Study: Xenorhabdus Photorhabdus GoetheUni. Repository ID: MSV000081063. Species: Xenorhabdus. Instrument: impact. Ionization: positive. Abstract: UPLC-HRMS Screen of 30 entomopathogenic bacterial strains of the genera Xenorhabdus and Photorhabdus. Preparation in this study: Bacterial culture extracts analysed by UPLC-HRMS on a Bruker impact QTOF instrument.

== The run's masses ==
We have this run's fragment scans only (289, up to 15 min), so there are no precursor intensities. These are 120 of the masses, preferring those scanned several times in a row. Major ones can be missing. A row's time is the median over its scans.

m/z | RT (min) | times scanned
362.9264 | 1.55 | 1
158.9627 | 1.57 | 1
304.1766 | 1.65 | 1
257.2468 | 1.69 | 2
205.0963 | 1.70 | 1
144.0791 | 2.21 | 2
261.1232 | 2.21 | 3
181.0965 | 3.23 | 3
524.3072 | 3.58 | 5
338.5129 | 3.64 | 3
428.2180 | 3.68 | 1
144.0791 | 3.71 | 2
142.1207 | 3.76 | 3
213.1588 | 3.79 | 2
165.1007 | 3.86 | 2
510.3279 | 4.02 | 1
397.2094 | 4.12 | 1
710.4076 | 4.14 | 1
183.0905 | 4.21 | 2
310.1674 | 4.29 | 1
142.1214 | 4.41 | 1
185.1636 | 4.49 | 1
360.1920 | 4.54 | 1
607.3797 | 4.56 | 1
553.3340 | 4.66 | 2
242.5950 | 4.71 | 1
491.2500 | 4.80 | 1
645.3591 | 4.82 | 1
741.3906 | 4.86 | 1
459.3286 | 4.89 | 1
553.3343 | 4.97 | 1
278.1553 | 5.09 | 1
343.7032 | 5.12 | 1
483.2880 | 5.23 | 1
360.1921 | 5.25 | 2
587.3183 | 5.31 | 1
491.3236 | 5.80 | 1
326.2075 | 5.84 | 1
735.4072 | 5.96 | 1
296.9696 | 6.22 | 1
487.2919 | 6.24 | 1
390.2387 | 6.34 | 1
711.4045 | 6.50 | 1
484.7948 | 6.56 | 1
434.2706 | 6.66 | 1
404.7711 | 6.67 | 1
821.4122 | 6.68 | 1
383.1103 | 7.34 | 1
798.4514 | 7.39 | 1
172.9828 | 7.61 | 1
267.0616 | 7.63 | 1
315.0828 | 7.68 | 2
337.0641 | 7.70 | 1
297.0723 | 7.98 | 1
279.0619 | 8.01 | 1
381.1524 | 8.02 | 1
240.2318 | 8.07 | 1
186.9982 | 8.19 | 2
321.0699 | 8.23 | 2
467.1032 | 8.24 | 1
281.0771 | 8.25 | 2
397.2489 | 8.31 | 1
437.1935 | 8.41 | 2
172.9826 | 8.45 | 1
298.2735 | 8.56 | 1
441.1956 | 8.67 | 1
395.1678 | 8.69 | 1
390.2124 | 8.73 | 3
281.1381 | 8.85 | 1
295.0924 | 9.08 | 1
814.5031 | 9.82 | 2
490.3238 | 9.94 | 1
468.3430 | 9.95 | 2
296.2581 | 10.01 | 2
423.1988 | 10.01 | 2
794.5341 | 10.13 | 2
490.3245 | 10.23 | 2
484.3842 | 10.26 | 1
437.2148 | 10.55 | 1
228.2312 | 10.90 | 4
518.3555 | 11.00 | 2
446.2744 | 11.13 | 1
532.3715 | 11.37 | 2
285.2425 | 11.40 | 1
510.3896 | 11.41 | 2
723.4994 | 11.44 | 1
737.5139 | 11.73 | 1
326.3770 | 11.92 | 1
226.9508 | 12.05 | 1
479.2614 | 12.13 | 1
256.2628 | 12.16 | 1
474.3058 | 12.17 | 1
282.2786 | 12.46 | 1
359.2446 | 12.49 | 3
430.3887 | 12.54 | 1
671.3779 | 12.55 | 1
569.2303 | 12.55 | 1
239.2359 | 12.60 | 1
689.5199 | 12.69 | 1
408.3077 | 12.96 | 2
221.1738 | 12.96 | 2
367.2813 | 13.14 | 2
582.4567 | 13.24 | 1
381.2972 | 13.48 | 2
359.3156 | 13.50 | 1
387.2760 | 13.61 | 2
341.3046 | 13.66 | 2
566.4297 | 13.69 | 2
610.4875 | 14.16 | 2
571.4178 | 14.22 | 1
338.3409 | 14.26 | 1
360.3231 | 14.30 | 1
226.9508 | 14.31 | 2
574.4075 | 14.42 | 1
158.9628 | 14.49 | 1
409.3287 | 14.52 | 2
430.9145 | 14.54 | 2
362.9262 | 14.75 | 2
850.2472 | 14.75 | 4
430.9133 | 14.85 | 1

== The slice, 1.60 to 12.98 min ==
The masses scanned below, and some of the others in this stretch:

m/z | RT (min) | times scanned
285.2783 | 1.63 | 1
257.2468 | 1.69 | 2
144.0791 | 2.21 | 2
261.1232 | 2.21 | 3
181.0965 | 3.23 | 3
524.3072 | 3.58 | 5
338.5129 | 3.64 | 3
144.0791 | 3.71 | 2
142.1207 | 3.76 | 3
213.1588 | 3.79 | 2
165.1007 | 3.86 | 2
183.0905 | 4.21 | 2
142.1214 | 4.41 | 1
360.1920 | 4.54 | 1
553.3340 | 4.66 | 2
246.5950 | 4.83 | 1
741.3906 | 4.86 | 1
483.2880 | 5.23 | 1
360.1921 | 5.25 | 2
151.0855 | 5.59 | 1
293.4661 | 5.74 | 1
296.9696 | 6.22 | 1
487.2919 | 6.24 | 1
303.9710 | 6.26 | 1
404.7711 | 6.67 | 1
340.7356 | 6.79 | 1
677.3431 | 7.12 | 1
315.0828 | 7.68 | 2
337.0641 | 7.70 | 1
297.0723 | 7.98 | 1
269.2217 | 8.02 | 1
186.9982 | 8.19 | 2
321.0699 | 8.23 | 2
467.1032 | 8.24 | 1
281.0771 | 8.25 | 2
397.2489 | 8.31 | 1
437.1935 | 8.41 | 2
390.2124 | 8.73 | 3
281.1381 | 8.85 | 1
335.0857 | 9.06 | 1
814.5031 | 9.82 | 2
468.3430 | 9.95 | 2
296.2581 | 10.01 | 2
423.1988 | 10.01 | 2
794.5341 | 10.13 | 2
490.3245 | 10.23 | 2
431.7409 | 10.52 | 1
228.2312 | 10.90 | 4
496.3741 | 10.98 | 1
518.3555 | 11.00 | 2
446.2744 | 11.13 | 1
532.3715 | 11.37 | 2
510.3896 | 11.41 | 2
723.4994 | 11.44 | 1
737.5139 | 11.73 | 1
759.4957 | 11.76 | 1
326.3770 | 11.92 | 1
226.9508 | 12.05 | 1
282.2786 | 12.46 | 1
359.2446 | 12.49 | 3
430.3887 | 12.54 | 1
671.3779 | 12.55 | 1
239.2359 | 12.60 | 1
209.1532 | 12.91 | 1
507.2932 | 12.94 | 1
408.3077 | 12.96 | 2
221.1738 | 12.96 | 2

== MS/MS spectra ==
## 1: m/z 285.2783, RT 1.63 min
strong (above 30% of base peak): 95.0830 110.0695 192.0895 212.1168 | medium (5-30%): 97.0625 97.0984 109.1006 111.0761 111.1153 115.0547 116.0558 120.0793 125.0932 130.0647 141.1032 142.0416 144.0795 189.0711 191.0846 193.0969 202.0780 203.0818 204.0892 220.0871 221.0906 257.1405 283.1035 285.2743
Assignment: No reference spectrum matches. No confident formula. By mass alone: 111.1153 C8H15+.

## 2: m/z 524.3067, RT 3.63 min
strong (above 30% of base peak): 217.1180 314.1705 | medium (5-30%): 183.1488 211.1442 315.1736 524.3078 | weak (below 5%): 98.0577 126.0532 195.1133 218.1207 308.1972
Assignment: C25H42N5O7+; most likely C25H41N5O7 as [M+H]+. No structure assigned. Likely class: Polypeptides.
Fragment ions: 183.1488: C10H19N2O+; 524.3078: C25H42N5O7+ (precursor)
Possible structures for C25H41N5O7 [M+H]+ (probability): CCC(C)C(NC(=O)C1CCCN1)C(=O)N1CCCC1C(=O)N1CCCC1C(=O)NC(C(=O)O)C(C)O (in silico), p=16%; CC(C)CC(NC(=O)C1CCCN1)C(=O)N1CCCC1C(=O)N1CCCC1C(=O)NC(C(=O)O)C(C)O (in silico), p=8%; none of these, p=76%

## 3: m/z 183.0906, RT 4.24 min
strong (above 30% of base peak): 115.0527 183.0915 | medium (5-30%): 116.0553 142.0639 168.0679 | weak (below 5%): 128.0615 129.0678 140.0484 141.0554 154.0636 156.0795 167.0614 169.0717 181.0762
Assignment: [M+H]+ of C12H10N2: Harman, Cc1nccc2c1[nH]c1ccccc12. Likely class: Harmala alkaloids.
Fragment ions: 115.0527: C9H7+ (C3H4N2 lost); 140.0484: C10H6N+ (C2H5N lost); 142.0639: C10H8N+ (C2H3N lost); 183.0915: C12H11N2+ (precursor)
Possible structures for C12H10N2 [M+H]+ (probability): Harman, Cc1nccc2c1[nH]c1ccccc12, p=93%; none of these, p=7%

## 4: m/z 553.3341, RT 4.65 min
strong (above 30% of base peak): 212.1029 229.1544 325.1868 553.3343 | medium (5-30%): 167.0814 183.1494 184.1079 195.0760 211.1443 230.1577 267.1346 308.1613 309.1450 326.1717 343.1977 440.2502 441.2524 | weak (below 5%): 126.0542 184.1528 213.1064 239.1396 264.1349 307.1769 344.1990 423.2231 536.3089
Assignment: C26H45N6O7+; most likely C26H44N6O7 as [M+H]+. No structure assigned.
Fragment ions: 167.0814: C8H11N2O2+; 183.1494: C10H19N2O+; 195.0760: C9H11N2O3+; 309.1450: C15H21N2O5+; 325.1868: C15H25N4O4+; 536.3089: C26H42N5O7+ (NH3 lost); 553.3343: C26H45N6O7+ (precursor)

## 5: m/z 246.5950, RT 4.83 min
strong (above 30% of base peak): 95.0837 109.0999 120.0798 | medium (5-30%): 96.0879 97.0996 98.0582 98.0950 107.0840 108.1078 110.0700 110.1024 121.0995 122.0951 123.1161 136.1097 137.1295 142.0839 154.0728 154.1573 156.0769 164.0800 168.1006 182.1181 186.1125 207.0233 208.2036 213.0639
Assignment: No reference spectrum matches. No confident formula.

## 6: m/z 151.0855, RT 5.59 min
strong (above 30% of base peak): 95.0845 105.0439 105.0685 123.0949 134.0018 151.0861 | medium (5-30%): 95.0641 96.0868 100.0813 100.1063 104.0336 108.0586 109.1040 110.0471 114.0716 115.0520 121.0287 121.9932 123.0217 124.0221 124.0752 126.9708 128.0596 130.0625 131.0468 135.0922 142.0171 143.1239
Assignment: Best ion formula, uncertain: C8H11N2O+. Much of the strong signal is not assigned to this ion.

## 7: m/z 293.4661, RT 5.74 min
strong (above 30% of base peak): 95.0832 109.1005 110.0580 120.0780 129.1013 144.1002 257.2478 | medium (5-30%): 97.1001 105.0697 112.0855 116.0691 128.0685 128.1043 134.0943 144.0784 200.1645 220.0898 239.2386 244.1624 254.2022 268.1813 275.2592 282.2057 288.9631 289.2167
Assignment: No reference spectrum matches. No confident formula.

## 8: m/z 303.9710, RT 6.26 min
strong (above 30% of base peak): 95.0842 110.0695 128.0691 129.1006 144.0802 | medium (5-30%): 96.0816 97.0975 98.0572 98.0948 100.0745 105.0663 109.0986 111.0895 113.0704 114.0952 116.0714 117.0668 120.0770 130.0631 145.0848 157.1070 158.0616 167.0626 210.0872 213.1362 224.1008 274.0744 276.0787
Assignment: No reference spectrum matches. No confident formula. By mass alone: 98.0948 C6H12N+, 96.0816 C6H10N+.

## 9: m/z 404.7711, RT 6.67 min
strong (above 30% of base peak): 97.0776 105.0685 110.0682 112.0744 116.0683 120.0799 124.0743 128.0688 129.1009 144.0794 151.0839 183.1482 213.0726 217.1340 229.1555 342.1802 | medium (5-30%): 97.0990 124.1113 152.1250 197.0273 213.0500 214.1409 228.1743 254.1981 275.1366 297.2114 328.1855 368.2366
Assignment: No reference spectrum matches. No confident formula. By mass alone: 124.1113 C8H14N+, 116.0683 C5H10NO2+, 97.0990 C7H13+.

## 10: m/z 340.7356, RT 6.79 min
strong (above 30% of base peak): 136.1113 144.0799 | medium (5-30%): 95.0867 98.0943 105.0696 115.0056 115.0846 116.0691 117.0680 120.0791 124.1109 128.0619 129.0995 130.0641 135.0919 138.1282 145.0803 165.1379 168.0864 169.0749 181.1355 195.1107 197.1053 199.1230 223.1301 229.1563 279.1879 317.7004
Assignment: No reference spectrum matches. No confident formula. By mass alone: 138.1282 C9H16N+, 136.1113 C9H14N+, 116.0691 C5H10NO2+, 115.0846 C5H11N2O+, 98.0943 C6H12N+.

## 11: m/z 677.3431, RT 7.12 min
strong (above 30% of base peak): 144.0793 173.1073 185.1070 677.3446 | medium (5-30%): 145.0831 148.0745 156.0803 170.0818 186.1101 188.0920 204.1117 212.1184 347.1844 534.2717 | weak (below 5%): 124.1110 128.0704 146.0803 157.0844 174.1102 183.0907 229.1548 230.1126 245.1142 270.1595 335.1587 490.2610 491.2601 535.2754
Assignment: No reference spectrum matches. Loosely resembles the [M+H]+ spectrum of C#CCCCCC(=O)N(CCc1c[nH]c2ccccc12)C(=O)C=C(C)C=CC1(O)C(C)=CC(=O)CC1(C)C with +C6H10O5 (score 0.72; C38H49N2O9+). No confident formula.

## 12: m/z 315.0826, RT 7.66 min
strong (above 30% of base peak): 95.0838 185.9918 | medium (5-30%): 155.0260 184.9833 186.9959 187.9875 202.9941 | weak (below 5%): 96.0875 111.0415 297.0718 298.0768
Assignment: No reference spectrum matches. Ranked ion formulas (unconfirmed): C11H16N4O5P+ 0.15.

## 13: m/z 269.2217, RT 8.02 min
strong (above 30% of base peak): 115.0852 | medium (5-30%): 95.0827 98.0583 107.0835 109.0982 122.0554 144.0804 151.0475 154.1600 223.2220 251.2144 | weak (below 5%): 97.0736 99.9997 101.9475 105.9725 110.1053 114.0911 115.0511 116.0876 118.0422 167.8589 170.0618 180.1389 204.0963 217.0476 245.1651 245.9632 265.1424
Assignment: Best ion formula, uncertain: C15H29N2O2+.
Fragment ions: 97.0736: C5H9N2+; 98.0583: C5H8NO+; 107.0835: C8H11+; 114.0911: C6H12NO+; 115.0852: C5H11N2O+; 144.0804: C10H10N+

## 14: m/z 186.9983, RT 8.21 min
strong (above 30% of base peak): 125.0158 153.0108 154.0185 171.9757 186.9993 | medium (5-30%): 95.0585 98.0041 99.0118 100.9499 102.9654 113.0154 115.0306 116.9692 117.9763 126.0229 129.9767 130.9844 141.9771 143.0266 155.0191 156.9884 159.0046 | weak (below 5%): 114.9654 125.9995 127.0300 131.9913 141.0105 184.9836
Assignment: Best ion formula, uncertain: C6H7N2OS2+.
Fragment ions: 95.0585: C5H7N2+ (COS2 lost); 98.0041: C4H4NS+ (C2H3NOS lost); 100.9499: C3HS2+ (C3H6N2O lost); 102.9654: C3H3S2+ (C3H4N2O lost); 113.0154: C4H5N2S+ (C2H2OS lost); 114.9654: C4H3S2+ (C2H4N2O lost); 115.0306: C4H7N2S+ (C2OS lost); 117.9763: C3H4NS2+ (C3H3NO lost); 125.0158: C5H5N2S+ (CH2OS lost); 125.9995: C5H4NOS+ (CH3NS lost); 127.0300: C5H7N2S+ (COS lost); 129.9767: C4H4NS2+ (C2H3NO lost); 131.9913: C4H6NS2+ (C2HNO lost); 141.0105: C5H5N2OS+ (CH2S lost); 141.9771: C5H4NS2+ (CH3NO lost); 143.0266: C5H7N2OS+ (CS lost); 153.0108: C6H5N2OS+ (H2S lost); 156.9884: C5H5N2S2+ (CH2O lost); 159.0046: C5H7N2S2+ (CO lost); 186.9993: C6H7N2OS2+ (precursor)

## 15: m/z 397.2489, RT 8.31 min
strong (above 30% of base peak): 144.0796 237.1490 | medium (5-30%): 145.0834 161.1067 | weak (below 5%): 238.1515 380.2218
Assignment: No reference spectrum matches. Ranked ion formulas (unconfirmed): C24H33N2O3+ 0.42; C21H37N2O3S+ 0.34.

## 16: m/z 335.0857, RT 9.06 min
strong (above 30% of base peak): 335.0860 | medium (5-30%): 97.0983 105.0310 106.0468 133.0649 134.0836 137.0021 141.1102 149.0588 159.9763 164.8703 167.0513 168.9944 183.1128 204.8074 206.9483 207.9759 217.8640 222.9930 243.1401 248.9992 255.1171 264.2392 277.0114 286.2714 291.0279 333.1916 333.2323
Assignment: Best ion formula, uncertain: C14H20N2NaO2S2+. Another ion of the same compound would help confirm this.

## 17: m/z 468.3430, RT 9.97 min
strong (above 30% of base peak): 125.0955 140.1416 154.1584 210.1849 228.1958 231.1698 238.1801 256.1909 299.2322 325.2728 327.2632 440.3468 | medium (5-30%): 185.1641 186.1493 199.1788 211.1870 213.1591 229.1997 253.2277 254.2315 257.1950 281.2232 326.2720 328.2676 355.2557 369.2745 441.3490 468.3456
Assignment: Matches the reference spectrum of Xefoampeptide D. Formula C25H45N3O5, ion [M+H]+, structure CCCCC1CC(=O)NC(CC(C)C)C(=O)NC(CC(C)C)C(=O)NC(C(C)(C)C)C(=O)O1. No standard was run, so an isomer is possible. Compound class: Organic acids and derivatives > Peptidomimetics.
Fragment ions: 125.0955: C8H13O+; 140.1416: C9H18N+; 154.1584: C10H20N+; 185.1641: C10H21N2O+; 199.1788: C11H23N2O+; 210.1849: C13H24NO+; 213.1591: C11H21N2O2+; 228.1958: C13H26NO2+; 238.1801: C14H24NO2+; 253.2277: C15H29N2O+; 299.2322: C16H31N2O3+; 325.2728: C20H37O3+; 440.3468: C24H46N3O4+ (CO lost)

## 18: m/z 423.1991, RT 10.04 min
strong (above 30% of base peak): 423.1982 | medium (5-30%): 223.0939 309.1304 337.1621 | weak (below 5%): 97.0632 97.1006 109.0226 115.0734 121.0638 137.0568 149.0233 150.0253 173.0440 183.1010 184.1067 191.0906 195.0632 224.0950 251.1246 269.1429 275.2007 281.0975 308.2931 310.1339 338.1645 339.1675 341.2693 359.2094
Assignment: The ion is C20H32NaO8+. Likely class: Carboxylic acids and derivatives.
Fragment ions: 97.1006: C7H13+; 115.0734: C6H11O2+; 121.0638: C8H9O+; 149.0233: C8H5O3+; 173.0440: C7H9O5+; 183.1010: C10H15O3+; 191.0906: C8H15O5+; 195.0632: C10H11O4+; 275.2007: C18H27O2+; 423.1982: C20H32NaO8+ (precursor)

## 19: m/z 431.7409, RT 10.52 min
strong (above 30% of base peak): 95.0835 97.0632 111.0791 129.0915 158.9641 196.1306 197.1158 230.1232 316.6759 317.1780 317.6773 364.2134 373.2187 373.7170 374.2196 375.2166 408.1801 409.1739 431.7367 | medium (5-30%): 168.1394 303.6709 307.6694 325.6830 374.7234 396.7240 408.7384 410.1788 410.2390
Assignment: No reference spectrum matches. No confident formula. By mass alone: 129.0915 C7H13O2+.

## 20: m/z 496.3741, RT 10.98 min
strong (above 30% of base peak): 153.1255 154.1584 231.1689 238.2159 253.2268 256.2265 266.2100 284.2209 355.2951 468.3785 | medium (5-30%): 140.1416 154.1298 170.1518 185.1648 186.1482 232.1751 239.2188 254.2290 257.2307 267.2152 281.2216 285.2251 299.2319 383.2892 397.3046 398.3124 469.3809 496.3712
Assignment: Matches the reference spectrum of Xefoampeptide B. Formula C27H49N3O5, ion [M+H]+, structure CCCCCCCC1CC(=O)NC(CC(C)C)C(=O)NC(CC(C)C)C(=O)NC(C(C)C)C(=O)O1. No standard was run, so an isomer is possible.
Fragment ions: 140.1416: C9H18N+; 153.1255: C10H17O+; 154.1584: C10H20N+; 170.1518: C10H20NO+; 185.1648: C10H21N2O+; 186.1482: C10H20NO2+; 231.1689: C11H23N2O3+; 238.2159: C15H28NO+; 253.2268: C15H29N2O+; 256.2265: C15H30NO2+; 266.2100: C16H28NO2+; 281.2216: C16H29N2O2+; 284.2209: C16H30NO3+; 299.2319: C16H31N2O3+; 397.3046: C22H41N2O4+ (C5H9NO lost); 398.3124: C25H40N3O+; 468.3785: C26H50N3O4+ (CO lost); 496.3712: C27H50N3O5+ (precursor)

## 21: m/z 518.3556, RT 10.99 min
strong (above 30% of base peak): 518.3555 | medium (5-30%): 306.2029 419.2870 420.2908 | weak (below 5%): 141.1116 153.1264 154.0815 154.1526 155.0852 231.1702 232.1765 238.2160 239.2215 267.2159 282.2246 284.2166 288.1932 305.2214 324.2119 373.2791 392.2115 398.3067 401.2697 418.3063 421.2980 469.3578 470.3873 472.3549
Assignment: Comes out with scan 20, and together they fit one molecule, C27H49N3O5, as [M+H]+ there and [M+Na]+ here. The ion is then C27H49N3NaO5+.
Fragment ions: 238.2160: C15H28NO+; 518.3555: C27H49N3NaO5+ (precursor)

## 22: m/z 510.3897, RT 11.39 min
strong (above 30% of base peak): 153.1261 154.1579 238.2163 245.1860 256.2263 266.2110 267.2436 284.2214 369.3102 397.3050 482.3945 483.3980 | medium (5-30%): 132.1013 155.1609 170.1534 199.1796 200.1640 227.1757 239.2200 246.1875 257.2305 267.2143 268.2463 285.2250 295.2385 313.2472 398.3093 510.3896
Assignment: C28H52N3O5+; most likely C28H51N3O5 as [M+H]+. No structure assigned. Likely class: Peptidomimetics.
Fragment ions: 132.1013: C6H14NO2+; 153.1261: C10H17O+; 154.1579: C10H20N+; 170.1534: C10H20NO+; 199.1796: C11H23N2O+; 200.1640: C11H22NO2+; 238.2163: C15H28NO+; 256.2263: C15H30NO2+; 266.2110: C16H28NO2+; 267.2436: C16H31N2O+; 284.2214: C16H30NO3+; 295.2385: C17H31N2O2+; 313.2472: C17H33N2O3+; 482.3945: C27H52N3O4+ (CO lost); 510.3896: C28H52N3O5+ (precursor)

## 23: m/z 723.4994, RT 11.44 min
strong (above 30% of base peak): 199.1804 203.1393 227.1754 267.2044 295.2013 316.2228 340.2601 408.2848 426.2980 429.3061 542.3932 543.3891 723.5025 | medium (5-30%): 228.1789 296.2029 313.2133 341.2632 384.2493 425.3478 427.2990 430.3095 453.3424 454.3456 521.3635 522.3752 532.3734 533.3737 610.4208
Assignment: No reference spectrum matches. Ranked ion formulas (unconfirmed): C40H72N2O7P+ 0.11.

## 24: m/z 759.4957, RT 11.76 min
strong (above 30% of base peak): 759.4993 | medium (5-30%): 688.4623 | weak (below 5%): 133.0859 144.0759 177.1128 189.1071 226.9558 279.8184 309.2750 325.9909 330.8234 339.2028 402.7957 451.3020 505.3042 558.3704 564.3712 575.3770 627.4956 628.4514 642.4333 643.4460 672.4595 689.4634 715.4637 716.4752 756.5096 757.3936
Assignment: C38H68N6NaO8+; most likely C38H68N6O8 as [M+Na]+. No structure assigned. Likely class: Peptidomimetics. Another ion of the same compound would help confirm this.

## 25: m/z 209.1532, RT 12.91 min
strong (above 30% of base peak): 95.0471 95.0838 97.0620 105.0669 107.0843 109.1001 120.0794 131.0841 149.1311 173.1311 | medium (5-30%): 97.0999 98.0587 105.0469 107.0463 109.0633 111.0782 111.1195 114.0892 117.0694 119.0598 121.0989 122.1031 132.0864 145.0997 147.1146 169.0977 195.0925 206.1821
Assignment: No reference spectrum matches. No confident formula. Mass differences fit 2 H2O to 173.1311, C2H4O2 to 149.1311. By mass alone: 97.0999 C7H13+.

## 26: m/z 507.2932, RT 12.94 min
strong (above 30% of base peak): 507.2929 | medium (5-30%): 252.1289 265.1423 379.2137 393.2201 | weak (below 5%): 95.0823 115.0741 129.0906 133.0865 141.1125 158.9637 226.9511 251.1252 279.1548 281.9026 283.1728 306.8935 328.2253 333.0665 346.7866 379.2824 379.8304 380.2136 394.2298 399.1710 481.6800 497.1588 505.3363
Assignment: Best ion formula, uncertain: C23H48NaO8S+. The call may need more than this one scan.

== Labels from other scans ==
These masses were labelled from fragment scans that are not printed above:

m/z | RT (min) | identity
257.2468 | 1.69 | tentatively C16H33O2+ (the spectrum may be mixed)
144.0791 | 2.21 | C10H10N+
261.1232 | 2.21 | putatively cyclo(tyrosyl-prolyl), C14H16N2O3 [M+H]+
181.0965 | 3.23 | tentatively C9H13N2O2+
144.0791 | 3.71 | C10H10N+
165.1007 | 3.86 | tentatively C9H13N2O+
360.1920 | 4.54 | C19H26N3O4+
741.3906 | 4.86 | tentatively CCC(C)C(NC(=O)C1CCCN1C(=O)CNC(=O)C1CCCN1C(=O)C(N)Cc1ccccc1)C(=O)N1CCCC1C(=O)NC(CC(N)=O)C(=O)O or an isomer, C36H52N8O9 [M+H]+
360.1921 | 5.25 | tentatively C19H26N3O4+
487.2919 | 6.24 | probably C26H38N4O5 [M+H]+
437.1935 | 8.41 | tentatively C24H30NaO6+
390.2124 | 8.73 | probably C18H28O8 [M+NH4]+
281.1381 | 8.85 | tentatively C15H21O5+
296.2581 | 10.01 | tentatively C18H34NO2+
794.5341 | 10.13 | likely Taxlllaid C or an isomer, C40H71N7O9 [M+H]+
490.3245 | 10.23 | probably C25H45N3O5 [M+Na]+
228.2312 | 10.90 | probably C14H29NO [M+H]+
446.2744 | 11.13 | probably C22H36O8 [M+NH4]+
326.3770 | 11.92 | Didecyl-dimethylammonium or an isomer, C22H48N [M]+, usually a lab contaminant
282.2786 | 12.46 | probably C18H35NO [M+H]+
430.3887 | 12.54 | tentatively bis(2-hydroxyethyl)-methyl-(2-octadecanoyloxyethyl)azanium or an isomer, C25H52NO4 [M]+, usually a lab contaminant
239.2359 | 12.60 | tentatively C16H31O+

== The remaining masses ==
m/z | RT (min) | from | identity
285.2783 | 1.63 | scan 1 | unlabelled
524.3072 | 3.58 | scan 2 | probably C25H41N5O7 [M+H]+
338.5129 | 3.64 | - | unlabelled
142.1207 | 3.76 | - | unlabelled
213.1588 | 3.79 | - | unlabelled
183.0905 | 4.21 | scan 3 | Harman, C12H10N2 [M+H]+
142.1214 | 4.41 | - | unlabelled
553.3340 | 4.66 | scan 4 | probably C26H44N6O7 [M+H]+
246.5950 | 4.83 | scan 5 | unlabelled
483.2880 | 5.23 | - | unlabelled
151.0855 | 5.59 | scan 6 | tentatively C8H11N2O+ (the spectrum may be mixed)
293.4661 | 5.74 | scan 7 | unlabelled
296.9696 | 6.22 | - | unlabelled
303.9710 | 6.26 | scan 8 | unlabelled
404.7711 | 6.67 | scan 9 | unlabelled
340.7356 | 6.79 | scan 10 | unlabelled
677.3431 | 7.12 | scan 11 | unlabelled
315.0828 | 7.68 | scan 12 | unlabelled
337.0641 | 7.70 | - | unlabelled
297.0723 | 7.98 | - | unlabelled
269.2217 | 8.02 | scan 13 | tentatively C15H29N2O2+
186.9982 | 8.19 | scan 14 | tentatively C6H7N2OS2+
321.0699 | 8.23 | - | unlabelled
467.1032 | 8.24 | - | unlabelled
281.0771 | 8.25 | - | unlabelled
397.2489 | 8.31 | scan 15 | unlabelled
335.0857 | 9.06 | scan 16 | tentatively C14H20N2NaO2S2+
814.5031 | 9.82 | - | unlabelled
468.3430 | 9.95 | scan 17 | putatively Xefoampeptide D or an isomer, C25H45N3O5 [M+H]+
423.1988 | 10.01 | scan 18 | C20H32NaO8+
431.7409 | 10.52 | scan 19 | unlabelled
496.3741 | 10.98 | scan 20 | putatively Xefoampeptide B or an isomer, C27H49N3O5 [M+H]+
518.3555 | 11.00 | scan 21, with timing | probably [M+Na]+ of the molecule that gives 496.3741 (putatively Xefoampeptide B or an isomer)
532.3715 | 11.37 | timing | probably [M+Na]+ of the molecule that gives 510.3896 (C28H51N3O5)
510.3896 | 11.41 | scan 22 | probably C28H51N3O5 [M+H]+
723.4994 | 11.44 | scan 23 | unlabelled
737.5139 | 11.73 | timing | probably [M+H]+ of the molecule that gives 759.4957 (C38H68N6O8)
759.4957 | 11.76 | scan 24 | probably C38H68N6O8 [M+Na]+
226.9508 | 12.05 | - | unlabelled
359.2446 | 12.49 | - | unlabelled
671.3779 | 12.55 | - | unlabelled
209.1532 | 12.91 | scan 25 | unlabelled
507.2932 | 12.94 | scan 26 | tentatively C23H48NaO8S+
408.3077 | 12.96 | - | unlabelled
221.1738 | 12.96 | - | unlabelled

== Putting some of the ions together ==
- At 10.98 min, 2 masses probably come from one molecule, putatively Xefoampeptide B or an isomer (C27H49N3O5): 496.3741 [M+H]+ and 518.3555 [M+Na]+.
- At 11.41 min, 2 masses probably come from one molecule, C28H51N3O5: 510.3896 [M+H]+ and 532.3715 [M+Na]+.
- At 11.76 min, 2 masses probably come from one molecule, C38H68N6O8: 759.4957 [M+Na]+ and 737.5139 [M+H]+.